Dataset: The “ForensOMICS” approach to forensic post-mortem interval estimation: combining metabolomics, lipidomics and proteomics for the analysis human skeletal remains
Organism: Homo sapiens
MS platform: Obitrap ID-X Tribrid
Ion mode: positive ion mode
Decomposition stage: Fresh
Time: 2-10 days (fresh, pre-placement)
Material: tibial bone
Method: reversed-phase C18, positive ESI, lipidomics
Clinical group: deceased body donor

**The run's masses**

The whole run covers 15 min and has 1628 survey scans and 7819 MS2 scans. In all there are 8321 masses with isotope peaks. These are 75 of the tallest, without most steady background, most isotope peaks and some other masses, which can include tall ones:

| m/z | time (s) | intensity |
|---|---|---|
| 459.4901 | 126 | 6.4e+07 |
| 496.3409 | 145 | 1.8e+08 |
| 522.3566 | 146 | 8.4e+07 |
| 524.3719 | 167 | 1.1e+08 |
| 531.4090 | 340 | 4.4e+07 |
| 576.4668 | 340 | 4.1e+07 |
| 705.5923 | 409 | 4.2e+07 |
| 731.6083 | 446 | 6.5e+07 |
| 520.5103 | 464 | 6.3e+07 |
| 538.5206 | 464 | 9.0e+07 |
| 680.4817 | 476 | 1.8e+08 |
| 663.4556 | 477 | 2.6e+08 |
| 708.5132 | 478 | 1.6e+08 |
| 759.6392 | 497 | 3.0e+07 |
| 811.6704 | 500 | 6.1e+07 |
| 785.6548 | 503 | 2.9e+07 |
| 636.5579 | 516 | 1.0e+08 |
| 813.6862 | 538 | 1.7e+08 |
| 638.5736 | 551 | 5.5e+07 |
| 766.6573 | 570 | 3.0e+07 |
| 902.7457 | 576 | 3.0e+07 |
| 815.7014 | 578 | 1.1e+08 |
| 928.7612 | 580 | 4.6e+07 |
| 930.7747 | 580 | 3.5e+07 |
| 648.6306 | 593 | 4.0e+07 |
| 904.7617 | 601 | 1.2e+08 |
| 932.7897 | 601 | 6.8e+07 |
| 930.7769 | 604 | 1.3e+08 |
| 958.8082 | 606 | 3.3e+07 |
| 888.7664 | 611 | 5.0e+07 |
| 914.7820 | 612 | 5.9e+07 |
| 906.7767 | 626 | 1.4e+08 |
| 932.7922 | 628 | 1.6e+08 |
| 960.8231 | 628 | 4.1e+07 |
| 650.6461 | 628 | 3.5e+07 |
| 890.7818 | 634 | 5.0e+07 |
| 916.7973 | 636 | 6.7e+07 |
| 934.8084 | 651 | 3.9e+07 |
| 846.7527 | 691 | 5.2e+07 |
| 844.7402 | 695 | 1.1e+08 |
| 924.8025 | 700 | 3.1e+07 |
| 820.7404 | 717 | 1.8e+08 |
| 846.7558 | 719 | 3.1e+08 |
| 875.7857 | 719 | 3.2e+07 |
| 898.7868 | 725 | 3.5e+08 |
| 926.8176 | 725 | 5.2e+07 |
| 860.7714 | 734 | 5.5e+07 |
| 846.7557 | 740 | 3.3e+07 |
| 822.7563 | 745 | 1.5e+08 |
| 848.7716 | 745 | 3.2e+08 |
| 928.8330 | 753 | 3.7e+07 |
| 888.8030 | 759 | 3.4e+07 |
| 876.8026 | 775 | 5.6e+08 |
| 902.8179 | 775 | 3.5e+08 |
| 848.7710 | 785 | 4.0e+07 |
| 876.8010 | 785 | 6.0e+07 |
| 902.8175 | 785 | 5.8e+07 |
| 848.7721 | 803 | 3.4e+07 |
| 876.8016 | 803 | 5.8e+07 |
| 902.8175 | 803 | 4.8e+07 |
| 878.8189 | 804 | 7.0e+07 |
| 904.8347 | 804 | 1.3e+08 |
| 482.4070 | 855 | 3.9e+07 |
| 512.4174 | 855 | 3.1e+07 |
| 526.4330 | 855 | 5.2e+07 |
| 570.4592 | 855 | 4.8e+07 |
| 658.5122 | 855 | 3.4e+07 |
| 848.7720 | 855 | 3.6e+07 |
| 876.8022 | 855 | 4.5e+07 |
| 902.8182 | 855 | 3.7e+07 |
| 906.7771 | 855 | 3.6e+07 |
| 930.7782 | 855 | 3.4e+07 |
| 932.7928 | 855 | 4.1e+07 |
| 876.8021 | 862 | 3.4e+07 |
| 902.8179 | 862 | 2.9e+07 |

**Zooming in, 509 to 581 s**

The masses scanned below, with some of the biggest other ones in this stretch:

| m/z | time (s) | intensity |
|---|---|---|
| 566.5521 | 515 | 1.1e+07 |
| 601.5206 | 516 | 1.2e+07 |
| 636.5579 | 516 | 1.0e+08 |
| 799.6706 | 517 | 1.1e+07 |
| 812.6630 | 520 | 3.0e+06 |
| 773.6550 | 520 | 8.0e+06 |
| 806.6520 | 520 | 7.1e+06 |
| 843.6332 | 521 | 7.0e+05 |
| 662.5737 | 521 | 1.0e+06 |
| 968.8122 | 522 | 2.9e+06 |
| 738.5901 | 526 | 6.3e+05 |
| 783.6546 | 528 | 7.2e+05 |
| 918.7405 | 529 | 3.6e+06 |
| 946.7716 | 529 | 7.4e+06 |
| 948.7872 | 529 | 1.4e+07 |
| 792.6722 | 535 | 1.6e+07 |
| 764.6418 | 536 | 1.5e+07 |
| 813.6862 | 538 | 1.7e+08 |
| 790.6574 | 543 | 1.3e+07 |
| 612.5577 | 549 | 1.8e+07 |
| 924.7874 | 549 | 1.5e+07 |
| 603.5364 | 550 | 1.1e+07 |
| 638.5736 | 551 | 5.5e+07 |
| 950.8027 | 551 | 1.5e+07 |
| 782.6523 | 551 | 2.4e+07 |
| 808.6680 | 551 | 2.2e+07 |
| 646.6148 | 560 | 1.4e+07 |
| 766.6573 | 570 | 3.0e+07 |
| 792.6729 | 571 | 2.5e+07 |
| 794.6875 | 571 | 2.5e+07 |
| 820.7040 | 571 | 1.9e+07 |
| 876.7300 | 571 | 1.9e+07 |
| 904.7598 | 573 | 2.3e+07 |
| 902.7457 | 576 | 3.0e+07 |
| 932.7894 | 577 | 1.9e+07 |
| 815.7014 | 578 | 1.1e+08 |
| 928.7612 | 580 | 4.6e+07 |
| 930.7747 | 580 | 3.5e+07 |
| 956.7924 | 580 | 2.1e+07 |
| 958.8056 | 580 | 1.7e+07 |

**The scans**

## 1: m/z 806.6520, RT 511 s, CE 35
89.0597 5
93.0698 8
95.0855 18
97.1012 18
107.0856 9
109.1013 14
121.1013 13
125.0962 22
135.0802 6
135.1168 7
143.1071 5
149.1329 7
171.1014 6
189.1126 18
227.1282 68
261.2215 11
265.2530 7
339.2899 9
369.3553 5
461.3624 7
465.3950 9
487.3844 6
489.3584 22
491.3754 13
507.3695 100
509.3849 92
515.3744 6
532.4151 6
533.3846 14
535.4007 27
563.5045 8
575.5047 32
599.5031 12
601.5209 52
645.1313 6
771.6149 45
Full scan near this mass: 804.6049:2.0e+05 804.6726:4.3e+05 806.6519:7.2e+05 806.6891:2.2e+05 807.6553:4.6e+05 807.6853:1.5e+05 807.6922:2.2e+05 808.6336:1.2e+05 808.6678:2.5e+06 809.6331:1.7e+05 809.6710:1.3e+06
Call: Best ion formula, uncertain: C48H88NO8+.
Fragment ions:
  771.6149 C48H83O7+ (H2O + NH3 lost)
  601.5209 C39H69O4+
  599.5031 C39H67O4+
  575.5047 C37H67O4+
  563.5045 C36H67O4+
  535.4007 C32H55O6+
  533.3846 C32H53O6+
  509.3849 C30H53O6+
  507.3695 C30H51O6+
  491.3754 C30H51O5+
  489.3584 C30H49O5+
  465.3950 C29H53O4+
  461.3624 C29H49O4+
  339.2899 C21H39O3+
  265.2530 C18H33O+
  261.2215 C18H29O+
  227.1282 C12H19O4+
  189.1126 C9H17O4+
  171.1014 C9H15O3+
  149.1329 C11H17+
  143.1071 C8H15O2+
  135.1168 C10H15+
  135.0802 C9H11O+
  125.0962 C8H13O+
  121.1013 C9H13+
  109.1013 C8H13+
  107.0856 C8H11+
  97.1012 C7H13+
  95.0855 C7H11+
  93.0698 C7H9+

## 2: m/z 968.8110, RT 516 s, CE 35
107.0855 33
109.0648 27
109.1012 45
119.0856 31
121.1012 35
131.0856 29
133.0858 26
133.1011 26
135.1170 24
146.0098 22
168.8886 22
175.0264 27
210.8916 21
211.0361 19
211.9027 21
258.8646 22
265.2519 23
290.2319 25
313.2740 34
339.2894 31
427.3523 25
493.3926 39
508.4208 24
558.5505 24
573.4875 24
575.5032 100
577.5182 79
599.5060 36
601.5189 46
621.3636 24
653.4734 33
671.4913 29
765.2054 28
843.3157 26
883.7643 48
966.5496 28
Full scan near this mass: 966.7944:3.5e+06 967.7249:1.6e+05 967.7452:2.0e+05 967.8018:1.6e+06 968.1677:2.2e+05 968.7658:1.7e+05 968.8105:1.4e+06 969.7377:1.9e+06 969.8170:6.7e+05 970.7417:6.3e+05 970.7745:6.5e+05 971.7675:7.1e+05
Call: By mass alone: 135.1170 C10H15+, 131.0856 C10H11+, 121.1012 C9H13+, 119.0856 C9H11+, 109.1012 C8H13+, 109.0648 C7H9O+, 107.0855 C8H11+.

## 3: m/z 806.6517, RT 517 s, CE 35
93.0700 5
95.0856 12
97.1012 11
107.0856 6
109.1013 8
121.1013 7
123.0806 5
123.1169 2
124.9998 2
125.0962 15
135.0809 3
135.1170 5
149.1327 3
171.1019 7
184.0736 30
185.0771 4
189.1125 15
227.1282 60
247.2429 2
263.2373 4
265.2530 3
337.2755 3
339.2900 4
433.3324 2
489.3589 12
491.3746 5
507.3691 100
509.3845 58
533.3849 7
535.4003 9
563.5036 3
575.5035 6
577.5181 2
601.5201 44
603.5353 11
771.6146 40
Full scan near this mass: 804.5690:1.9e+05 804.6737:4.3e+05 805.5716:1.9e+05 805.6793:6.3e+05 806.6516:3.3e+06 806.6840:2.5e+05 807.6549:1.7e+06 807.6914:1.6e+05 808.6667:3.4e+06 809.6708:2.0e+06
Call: Best ion formula, uncertain: C48H88NO8+.
Fragment ions:
  771.6146 C48H83O7+ (H2O + NH3 lost)
  603.5353 C39H71O4+
  601.5201 C39H69O4+
  575.5035 C37H67O4+
  535.4003 C32H55O6+
  533.3849 C32H53O6+
  509.3845 C30H53O6+
  507.3691 C30H51O6+
  491.3746 C30H51O5+
  489.3589 C30H49O5+
  339.2900 C21H39O3+
  263.2373 C18H31O+
  227.1282 C12H19O4+
  189.1125 C9H17O4+
  171.1019 C9H15O3+
  135.1170 C10H15+
  125.0962 C8H13O+
  123.0806 C8H11O+
  121.1013 C9H13+
  109.1013 C8H13+
  107.0856 C8H11+
  97.1012 C7H13+
  95.0856 C7H11+
  93.0700 C7H9+

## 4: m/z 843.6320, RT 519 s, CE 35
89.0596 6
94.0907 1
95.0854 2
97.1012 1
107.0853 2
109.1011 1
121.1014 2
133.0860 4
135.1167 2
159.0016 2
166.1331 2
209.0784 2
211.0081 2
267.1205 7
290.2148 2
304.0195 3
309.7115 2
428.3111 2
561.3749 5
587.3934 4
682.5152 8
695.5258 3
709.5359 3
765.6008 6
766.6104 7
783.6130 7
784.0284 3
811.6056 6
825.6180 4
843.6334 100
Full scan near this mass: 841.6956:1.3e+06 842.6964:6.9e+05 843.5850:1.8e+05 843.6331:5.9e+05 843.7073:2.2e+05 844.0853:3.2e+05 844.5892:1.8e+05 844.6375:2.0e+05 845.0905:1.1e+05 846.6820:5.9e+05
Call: Best ion formula, uncertain: C49H88NaO9+. A better scan would help confirm this. Confidence 0.86. The spectrum may be mixed.
Fragment ions:
  843.6334 C49H88NaO9+ (precursor)
  811.6056 C48H84NaO8+ (CH4O lost)
  709.5359 C43H74NaO6+ (C6H14O3 lost)
  682.5152 C41H71NaO6+•
  587.3934 C33H56NaO7+
  561.3749 C31H54NaO7+
  267.1205 C12H20NaO5+
  211.0081 C5H7O9+
  209.0784 C9H14NaO4+
  135.1167 C10H15+
  121.1014 C9H13+
  109.1011 C8H13+
  107.0853 C8H11+
  97.1012 C7H13+
  95.0854 C7H11+

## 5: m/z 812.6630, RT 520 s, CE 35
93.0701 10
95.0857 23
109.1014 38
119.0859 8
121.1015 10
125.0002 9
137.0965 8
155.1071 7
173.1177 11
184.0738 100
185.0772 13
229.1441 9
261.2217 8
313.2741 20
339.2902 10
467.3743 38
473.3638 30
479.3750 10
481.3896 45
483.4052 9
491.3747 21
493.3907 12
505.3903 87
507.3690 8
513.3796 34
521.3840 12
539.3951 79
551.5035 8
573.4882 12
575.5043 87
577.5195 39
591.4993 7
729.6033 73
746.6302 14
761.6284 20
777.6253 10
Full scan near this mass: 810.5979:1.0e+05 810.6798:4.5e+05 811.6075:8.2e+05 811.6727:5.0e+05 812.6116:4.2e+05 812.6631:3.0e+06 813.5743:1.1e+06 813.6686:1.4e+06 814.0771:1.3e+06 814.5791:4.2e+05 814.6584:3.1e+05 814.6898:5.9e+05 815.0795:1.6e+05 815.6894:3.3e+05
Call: By mass alone: 173.1177 C9H17O3+, 155.1071 C9H15O2+, 137.0965 C9H13O+, 121.1015 C9H13+, 119.0859 C9H11+, 109.1014 C8H13+, 95.0857 C7H11+, 93.0701 C7H9+.

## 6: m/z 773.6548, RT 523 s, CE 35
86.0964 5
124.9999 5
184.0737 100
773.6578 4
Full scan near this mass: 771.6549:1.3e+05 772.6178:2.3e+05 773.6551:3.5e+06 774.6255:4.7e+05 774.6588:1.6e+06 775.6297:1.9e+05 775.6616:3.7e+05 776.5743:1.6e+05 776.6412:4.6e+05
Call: Likely formula C44H89N2O6P ([M+H]+, ion C44H90N2O6P+). Confidence 0.94. Likely class: Sphingolipids.
Fragment ions:
  773.6578 C44H90N2O6P+ (precursor)
  184.0737 C5H15NO4P+
  124.9999 C2H6O4P+
  86.0964 C5H12N+

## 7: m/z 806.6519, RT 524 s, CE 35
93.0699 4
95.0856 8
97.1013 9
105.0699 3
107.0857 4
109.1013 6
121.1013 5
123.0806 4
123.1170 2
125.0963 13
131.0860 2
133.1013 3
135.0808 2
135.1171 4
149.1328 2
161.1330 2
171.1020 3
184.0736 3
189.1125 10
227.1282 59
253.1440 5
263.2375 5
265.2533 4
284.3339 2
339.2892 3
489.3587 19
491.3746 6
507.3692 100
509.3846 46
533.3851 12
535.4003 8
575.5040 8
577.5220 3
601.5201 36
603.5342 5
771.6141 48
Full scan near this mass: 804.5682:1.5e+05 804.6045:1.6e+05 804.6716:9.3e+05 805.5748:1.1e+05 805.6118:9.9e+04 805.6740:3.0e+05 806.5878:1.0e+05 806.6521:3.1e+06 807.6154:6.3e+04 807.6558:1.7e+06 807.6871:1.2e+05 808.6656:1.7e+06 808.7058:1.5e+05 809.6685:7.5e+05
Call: Best ion formula, uncertain: C48H88NO8+.
Fragment ions:
  771.6141 C48H83O7+ (H2O + NH3 lost)
  603.5342 C39H71O4+
  601.5201 C39H69O4+
  575.5040 C37H67O4+
  535.4003 C32H55O6+
  533.3851 C32H53O6+
  509.3846 C30H53O6+
  507.3692 C30H51O6+
  491.3746 C30H51O5+
  489.3587 C30H49O5+
  265.2533 C18H33O+
  263.2375 C18H31O+
  253.1440 C14H21O4+
  227.1282 C12H19O4+
  189.1125 C9H17O4+
  135.1171 C10H15+
  125.0963 C8H13O+
  121.1013 C9H13+
  109.1013 C8H13+
  97.1013 C7H13+
  95.0856 C7H11+

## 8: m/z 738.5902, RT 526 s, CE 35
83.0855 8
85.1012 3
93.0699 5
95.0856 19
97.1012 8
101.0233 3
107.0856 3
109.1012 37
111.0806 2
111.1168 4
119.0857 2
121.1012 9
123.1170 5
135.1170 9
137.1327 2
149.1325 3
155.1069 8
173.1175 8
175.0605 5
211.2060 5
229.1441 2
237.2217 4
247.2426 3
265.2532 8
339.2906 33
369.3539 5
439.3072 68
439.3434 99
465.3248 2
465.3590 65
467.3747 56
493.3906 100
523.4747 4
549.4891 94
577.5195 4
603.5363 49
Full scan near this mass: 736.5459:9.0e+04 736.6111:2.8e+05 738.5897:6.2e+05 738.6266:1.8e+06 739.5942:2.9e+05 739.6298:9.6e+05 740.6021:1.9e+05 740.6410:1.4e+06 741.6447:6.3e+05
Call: Best ion formula, uncertain: C43H80NO8+.
Fragment ions:
  603.5363 C39H71O4+ (C4H9NO4 lost)
  577.5195 C37H69O4+ (C6H11NO4 lost)
  549.4891 C35H65O4+ (C8H15NO4 lost)
  493.3906 C30H53O5+
  467.3747 C28H51O5+
  465.3590 C28H49O5+
  439.3434 C26H47O5+
  439.3072 C25H43O6+
  339.2906 C21H39O3+
  265.2532 C18H33O+
  211.2060 C14H27O+
  175.0605 C7H11O5+
  173.1175 C9H17O3+
  155.1069 C9H15O2+
  135.1170 C10H15+
  123.1170 C9H15+
  121.1012 C9H13+
  109.1012 C8H13+
  97.1012 C7H13+
  95.0856 C7H11+
  93.0699 C7H9+
  83.0855 C6H11+

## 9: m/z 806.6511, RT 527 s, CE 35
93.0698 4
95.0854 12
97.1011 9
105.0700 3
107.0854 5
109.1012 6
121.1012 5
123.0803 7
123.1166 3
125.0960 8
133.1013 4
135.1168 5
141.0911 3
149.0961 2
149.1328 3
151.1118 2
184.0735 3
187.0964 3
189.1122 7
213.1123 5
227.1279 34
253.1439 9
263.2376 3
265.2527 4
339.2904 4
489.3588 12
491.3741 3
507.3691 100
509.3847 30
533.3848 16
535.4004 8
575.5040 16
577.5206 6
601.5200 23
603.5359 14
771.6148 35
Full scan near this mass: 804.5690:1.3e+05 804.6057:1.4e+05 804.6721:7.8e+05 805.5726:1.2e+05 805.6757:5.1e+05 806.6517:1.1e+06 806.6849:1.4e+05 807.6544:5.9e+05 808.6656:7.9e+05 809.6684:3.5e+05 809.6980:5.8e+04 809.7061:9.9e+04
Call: Best ion formula, uncertain: C48H88NO8+.
Fragment ions:
  771.6148 C48H83O7+ (H2O + NH3 lost)
  603.5359 C39H71O4+
  601.5200 C39H69O4+
  577.5206 C37H69O4+
  575.5040 C37H67O4+
  535.4004 C32H55O6+
  533.3848 C32H53O6+
  509.3847 C30H53O6+
  507.3691 C30H51O6+
  489.3588 C30H49O5+
  339.2904 C21H39O3+
  253.1439 C14H21O4+
  227.1279 C12H19O4+
  213.1123 C11H17O4+
  189.1122 C9H17O4+
  135.1168 C10H15+
  125.0960 C8H13O+
  123.0803 C8H11O+
  121.1012 C9H13+
  109.1012 C8H13+
  107.0854 C8H11+
  97.1011 C7H13+
  95.0854 C7H11+
  93.0698 C7H9+

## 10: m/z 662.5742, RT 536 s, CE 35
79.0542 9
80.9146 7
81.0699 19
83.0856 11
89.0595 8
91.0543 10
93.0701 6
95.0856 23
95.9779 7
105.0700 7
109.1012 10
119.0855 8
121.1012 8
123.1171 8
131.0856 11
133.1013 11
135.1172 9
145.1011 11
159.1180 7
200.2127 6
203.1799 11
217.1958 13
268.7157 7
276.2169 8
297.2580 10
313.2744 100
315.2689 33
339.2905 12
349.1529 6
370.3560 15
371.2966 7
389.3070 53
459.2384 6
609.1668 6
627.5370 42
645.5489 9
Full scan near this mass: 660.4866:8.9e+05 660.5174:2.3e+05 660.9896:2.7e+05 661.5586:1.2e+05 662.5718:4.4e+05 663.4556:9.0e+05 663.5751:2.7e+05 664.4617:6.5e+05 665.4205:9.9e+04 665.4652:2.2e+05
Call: Lipid: DG 16:0_22:4 (C41H72O5, [M+NH4]+).
Fragment ions:
  627.5370 C41H71O4+ (H2O + NH3 lost)
  339.2905 C21H39O3+
  315.2689 C22H35O+
  313.2744 C19H37O3+
  297.2580 C22H33+
  276.2169 C14H30NO4+
  217.1958 C16H25+
  203.1799 C15H23+
  145.1011 C11H13+
  135.1172 C10H15+
  131.0856 C10H11+
  123.1171 C9H15+
  121.1012 C9H13+
  119.0855 C9H11+
  109.1012 C8H13+
  105.0700 C8H9+
  95.0856 C7H11+
  93.0701 C7H9+
  91.0543 C7H7+
  83.0856 C6H11+
  81.0699 C6H9+
  79.0542 C6H7+

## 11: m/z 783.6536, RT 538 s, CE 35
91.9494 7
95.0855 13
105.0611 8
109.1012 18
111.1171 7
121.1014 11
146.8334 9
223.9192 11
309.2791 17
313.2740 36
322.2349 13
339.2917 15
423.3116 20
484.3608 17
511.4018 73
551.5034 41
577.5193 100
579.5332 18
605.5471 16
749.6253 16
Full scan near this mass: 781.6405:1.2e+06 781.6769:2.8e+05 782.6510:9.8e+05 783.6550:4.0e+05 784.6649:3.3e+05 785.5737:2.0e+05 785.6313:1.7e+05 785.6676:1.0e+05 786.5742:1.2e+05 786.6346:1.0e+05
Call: Best ion formula, uncertain: C46H88NO8+.

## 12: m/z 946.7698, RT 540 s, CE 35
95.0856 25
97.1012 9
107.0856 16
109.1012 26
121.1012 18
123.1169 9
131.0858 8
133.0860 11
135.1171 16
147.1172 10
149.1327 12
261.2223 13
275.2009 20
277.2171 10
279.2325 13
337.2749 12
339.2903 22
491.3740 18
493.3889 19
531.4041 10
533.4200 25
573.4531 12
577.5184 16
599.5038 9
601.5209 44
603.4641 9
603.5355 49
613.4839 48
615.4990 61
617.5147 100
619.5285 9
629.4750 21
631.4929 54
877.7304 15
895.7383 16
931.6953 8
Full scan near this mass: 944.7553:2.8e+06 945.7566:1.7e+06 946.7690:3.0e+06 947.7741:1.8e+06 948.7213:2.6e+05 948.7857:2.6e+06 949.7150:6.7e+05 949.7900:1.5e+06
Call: Best ion formula, uncertain: C55H105NNaO9+. This ion alone may not settle the call. Confidence 0.57.
Fragment ions:
  631.4929 C37H68NaO6+
  629.4750 C37H66NaO6+
  617.5147 C39H69O5+
  603.5355 C39H71O4+
  601.5209 C39H69O4+
  599.5038 C37H68NaO4+
  531.4041 C31H56NaO5+
  493.3889 C30H53O5+
  491.3740 C30H51O5+
  339.2903 C21H39O3+
  337.2749 C21H37O3+
  279.2325 C18H31O2+
  277.2171 C18H29O2+
  275.2009 C18H27O2+
  261.2223 C18H29O+
  149.1327 C11H17+
  147.1172 C11H15+
  135.1171 C10H15+
  131.0858 C10H11+
  123.1169 C9H15+
  121.1012 C9H13+
  109.1012 C8H13+
  107.0856 C8H11+
  97.1012 C7H13+
  95.0856 C7H11+

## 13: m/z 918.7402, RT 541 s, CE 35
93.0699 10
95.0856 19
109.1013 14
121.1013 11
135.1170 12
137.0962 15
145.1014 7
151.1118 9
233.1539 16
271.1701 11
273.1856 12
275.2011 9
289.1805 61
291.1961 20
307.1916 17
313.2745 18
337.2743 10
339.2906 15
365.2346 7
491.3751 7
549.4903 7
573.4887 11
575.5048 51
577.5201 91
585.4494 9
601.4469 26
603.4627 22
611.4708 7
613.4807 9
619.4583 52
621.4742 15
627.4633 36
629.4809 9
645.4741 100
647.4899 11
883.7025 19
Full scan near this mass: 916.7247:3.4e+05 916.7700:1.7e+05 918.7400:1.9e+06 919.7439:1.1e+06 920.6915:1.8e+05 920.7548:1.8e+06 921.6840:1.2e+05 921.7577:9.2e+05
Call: Best ion formula, uncertain: C55H100NO9+.
Fragment ions:
  883.7025 C55H95O8+ (H2O + NH3 lost)
  647.4899 C39H67O7+
  645.4741 C39H65O7+
  621.4742 C37H65O7+
  619.4583 C37H63O7+
  613.4807 C39H65O5+
  603.4627 C37H63O6+
  601.4469 C37H61O6+
  585.4494 C37H61O5+
  577.5201 C37H69O4+
  575.5048 C37H67O4+
  573.4887 C37H65O4+
  491.3751 C30H51O5+
  339.2906 C21H39O3+
  337.2743 C21H37O3+
  313.2745 C19H37O3+
  307.1916 C18H27O4+
  291.1961 C18H27O3+
  289.1805 C18H25O3+
  275.2011 C18H27O2+
  273.1856 C18H25O2+
  271.1701 C18H23O2+
  233.1539 C15H21O2+
  151.1118 C10H15O+
  145.1014 C11H13+
  137.0962 C9H13O+
  135.1170 C10H15+
  121.1013 C9H13+
  109.1013 C8H13+
  95.0856 C7H11+
  93.0699 C7H9+

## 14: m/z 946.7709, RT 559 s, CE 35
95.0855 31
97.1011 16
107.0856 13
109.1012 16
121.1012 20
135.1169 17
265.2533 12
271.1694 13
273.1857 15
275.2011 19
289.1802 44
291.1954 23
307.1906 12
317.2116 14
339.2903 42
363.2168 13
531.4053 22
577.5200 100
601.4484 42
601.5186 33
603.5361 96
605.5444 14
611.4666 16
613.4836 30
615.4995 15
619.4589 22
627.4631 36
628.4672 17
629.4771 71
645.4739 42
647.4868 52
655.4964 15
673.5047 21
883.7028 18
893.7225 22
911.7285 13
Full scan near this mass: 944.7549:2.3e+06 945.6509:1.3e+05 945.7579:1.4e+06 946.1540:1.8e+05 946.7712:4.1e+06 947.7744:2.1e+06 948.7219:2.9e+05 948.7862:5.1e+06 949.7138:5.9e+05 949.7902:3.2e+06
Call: Best ion formula, uncertain: C55H105NNaO9+. This ion alone may not settle the call. Confidence 0.80.
Fragment ions:
  647.4868 C37H68NaO7+
  629.4771 C37H66NaO6+
  603.5361 C39H71O4+
  577.5200 C37H69O4+
  363.2168 C21H31O5+
  339.2903 C21H39O3+
  317.2116 C20H29O3+
  307.1906 C18H27O4+
  291.1954 C18H27O3+
  289.1802 C18H25O3+
  275.2011 C18H27O2+
  273.1857 C18H25O2+
  271.1694 C18H23O2+
  265.2533 C18H33O+
  135.1169 C10H15+
  121.1012 C9H13+
  109.1012 C8H13+
  107.0856 C8H11+
  97.1011 C7H13+
  95.0855 C7H11+

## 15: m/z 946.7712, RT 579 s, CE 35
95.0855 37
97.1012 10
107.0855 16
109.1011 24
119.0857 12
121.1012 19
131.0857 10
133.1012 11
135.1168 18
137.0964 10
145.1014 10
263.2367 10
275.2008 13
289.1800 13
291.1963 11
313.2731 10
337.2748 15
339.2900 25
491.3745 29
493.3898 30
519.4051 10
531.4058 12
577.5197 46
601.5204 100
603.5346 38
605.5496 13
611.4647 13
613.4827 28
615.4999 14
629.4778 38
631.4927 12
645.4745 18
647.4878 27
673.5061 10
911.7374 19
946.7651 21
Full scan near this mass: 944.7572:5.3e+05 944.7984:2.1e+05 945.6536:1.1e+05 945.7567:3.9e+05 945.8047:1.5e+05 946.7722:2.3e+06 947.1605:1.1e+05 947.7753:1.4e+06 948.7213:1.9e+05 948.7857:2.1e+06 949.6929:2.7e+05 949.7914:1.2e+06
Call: Best ion formula, uncertain: C57H104NO9+.
Fragment ions:
  946.7651 C57H104NO9+ (precursor)
  911.7374 C57H99O8+ (H2O + NH3 lost)
  673.5061 C41H69O7+
  647.4878 C39H67O7+
  645.4745 C39H65O7+
  631.4927 C39H67O6+
  629.4778 C39H65O6+
  615.4999 C39H67O5+
  613.4827 C39H65O5+
  605.5496 C39H73O4+
  603.5346 C39H71O4+
  601.5204 C39H69O4+
  577.5197 C37H69O4+
  531.4058 C33H55O5+
  519.4051 C32H55O5+
  493.3898 C30H53O5+
  491.3745 C30H51O5+
  339.2900 C21H39O3+
  337.2748 C21H37O3+
  313.2731 C19H37O3+
  291.1963 C18H27O3+
  289.1800 C18H25O3+
  275.2008 C18H27O2+
  263.2367 C18H31O+
  145.1014 C11H13+
  137.0964 C9H13O+
  135.1168 C10H15+
  131.0857 C10H11+
  121.1012 C9H13+
  119.0857 C9H11+
  109.1011 C8H13+
  107.0855 C8H11+
  97.1012 C7H13+
  95.0855 C7H11+

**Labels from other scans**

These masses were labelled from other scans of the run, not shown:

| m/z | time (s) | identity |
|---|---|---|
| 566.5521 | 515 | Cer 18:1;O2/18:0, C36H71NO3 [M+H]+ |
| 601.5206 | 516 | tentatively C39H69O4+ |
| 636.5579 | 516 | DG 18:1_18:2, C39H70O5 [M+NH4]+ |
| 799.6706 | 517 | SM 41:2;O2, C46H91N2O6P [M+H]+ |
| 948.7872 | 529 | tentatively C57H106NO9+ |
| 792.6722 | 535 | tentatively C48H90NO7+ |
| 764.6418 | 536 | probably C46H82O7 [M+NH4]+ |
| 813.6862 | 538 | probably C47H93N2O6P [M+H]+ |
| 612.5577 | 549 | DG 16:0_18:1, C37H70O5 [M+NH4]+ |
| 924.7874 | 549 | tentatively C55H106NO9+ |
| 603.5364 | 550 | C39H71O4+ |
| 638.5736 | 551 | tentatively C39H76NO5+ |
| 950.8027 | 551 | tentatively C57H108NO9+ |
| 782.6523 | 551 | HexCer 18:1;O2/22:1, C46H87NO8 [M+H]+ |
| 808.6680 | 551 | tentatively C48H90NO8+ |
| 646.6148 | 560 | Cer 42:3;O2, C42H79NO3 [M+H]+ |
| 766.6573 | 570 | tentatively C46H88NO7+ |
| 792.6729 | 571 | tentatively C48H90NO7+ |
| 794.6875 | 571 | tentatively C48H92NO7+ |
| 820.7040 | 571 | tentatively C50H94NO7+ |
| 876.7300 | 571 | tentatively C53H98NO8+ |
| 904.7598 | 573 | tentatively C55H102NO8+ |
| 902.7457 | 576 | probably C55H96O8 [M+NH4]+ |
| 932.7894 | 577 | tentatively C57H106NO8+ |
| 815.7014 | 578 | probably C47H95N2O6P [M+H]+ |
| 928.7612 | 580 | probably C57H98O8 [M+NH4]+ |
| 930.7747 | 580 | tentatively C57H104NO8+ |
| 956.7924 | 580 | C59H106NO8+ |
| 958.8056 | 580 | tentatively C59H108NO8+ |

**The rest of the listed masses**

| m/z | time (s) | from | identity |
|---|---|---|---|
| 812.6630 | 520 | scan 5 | not assigned |
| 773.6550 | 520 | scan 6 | probably C44H89N2O6P [M+H]+ |
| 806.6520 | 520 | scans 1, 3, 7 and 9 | tentatively C48H88NO8+ |
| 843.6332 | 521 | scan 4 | tentatively C49H88NaO9+ (the spectrum may be mixed) |
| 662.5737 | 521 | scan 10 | DG 16:0_22:4, C41H72O5 [M+NH4]+ |
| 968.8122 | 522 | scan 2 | not assigned |
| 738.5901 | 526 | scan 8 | tentatively C43H80NO8+ |
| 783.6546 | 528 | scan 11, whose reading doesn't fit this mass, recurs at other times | not assigned (perhaps background, or a peak's tail) |
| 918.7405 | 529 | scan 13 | tentatively C55H100NO9+ |
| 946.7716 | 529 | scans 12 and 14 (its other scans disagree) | tentatively C55H105NNaO9+ |
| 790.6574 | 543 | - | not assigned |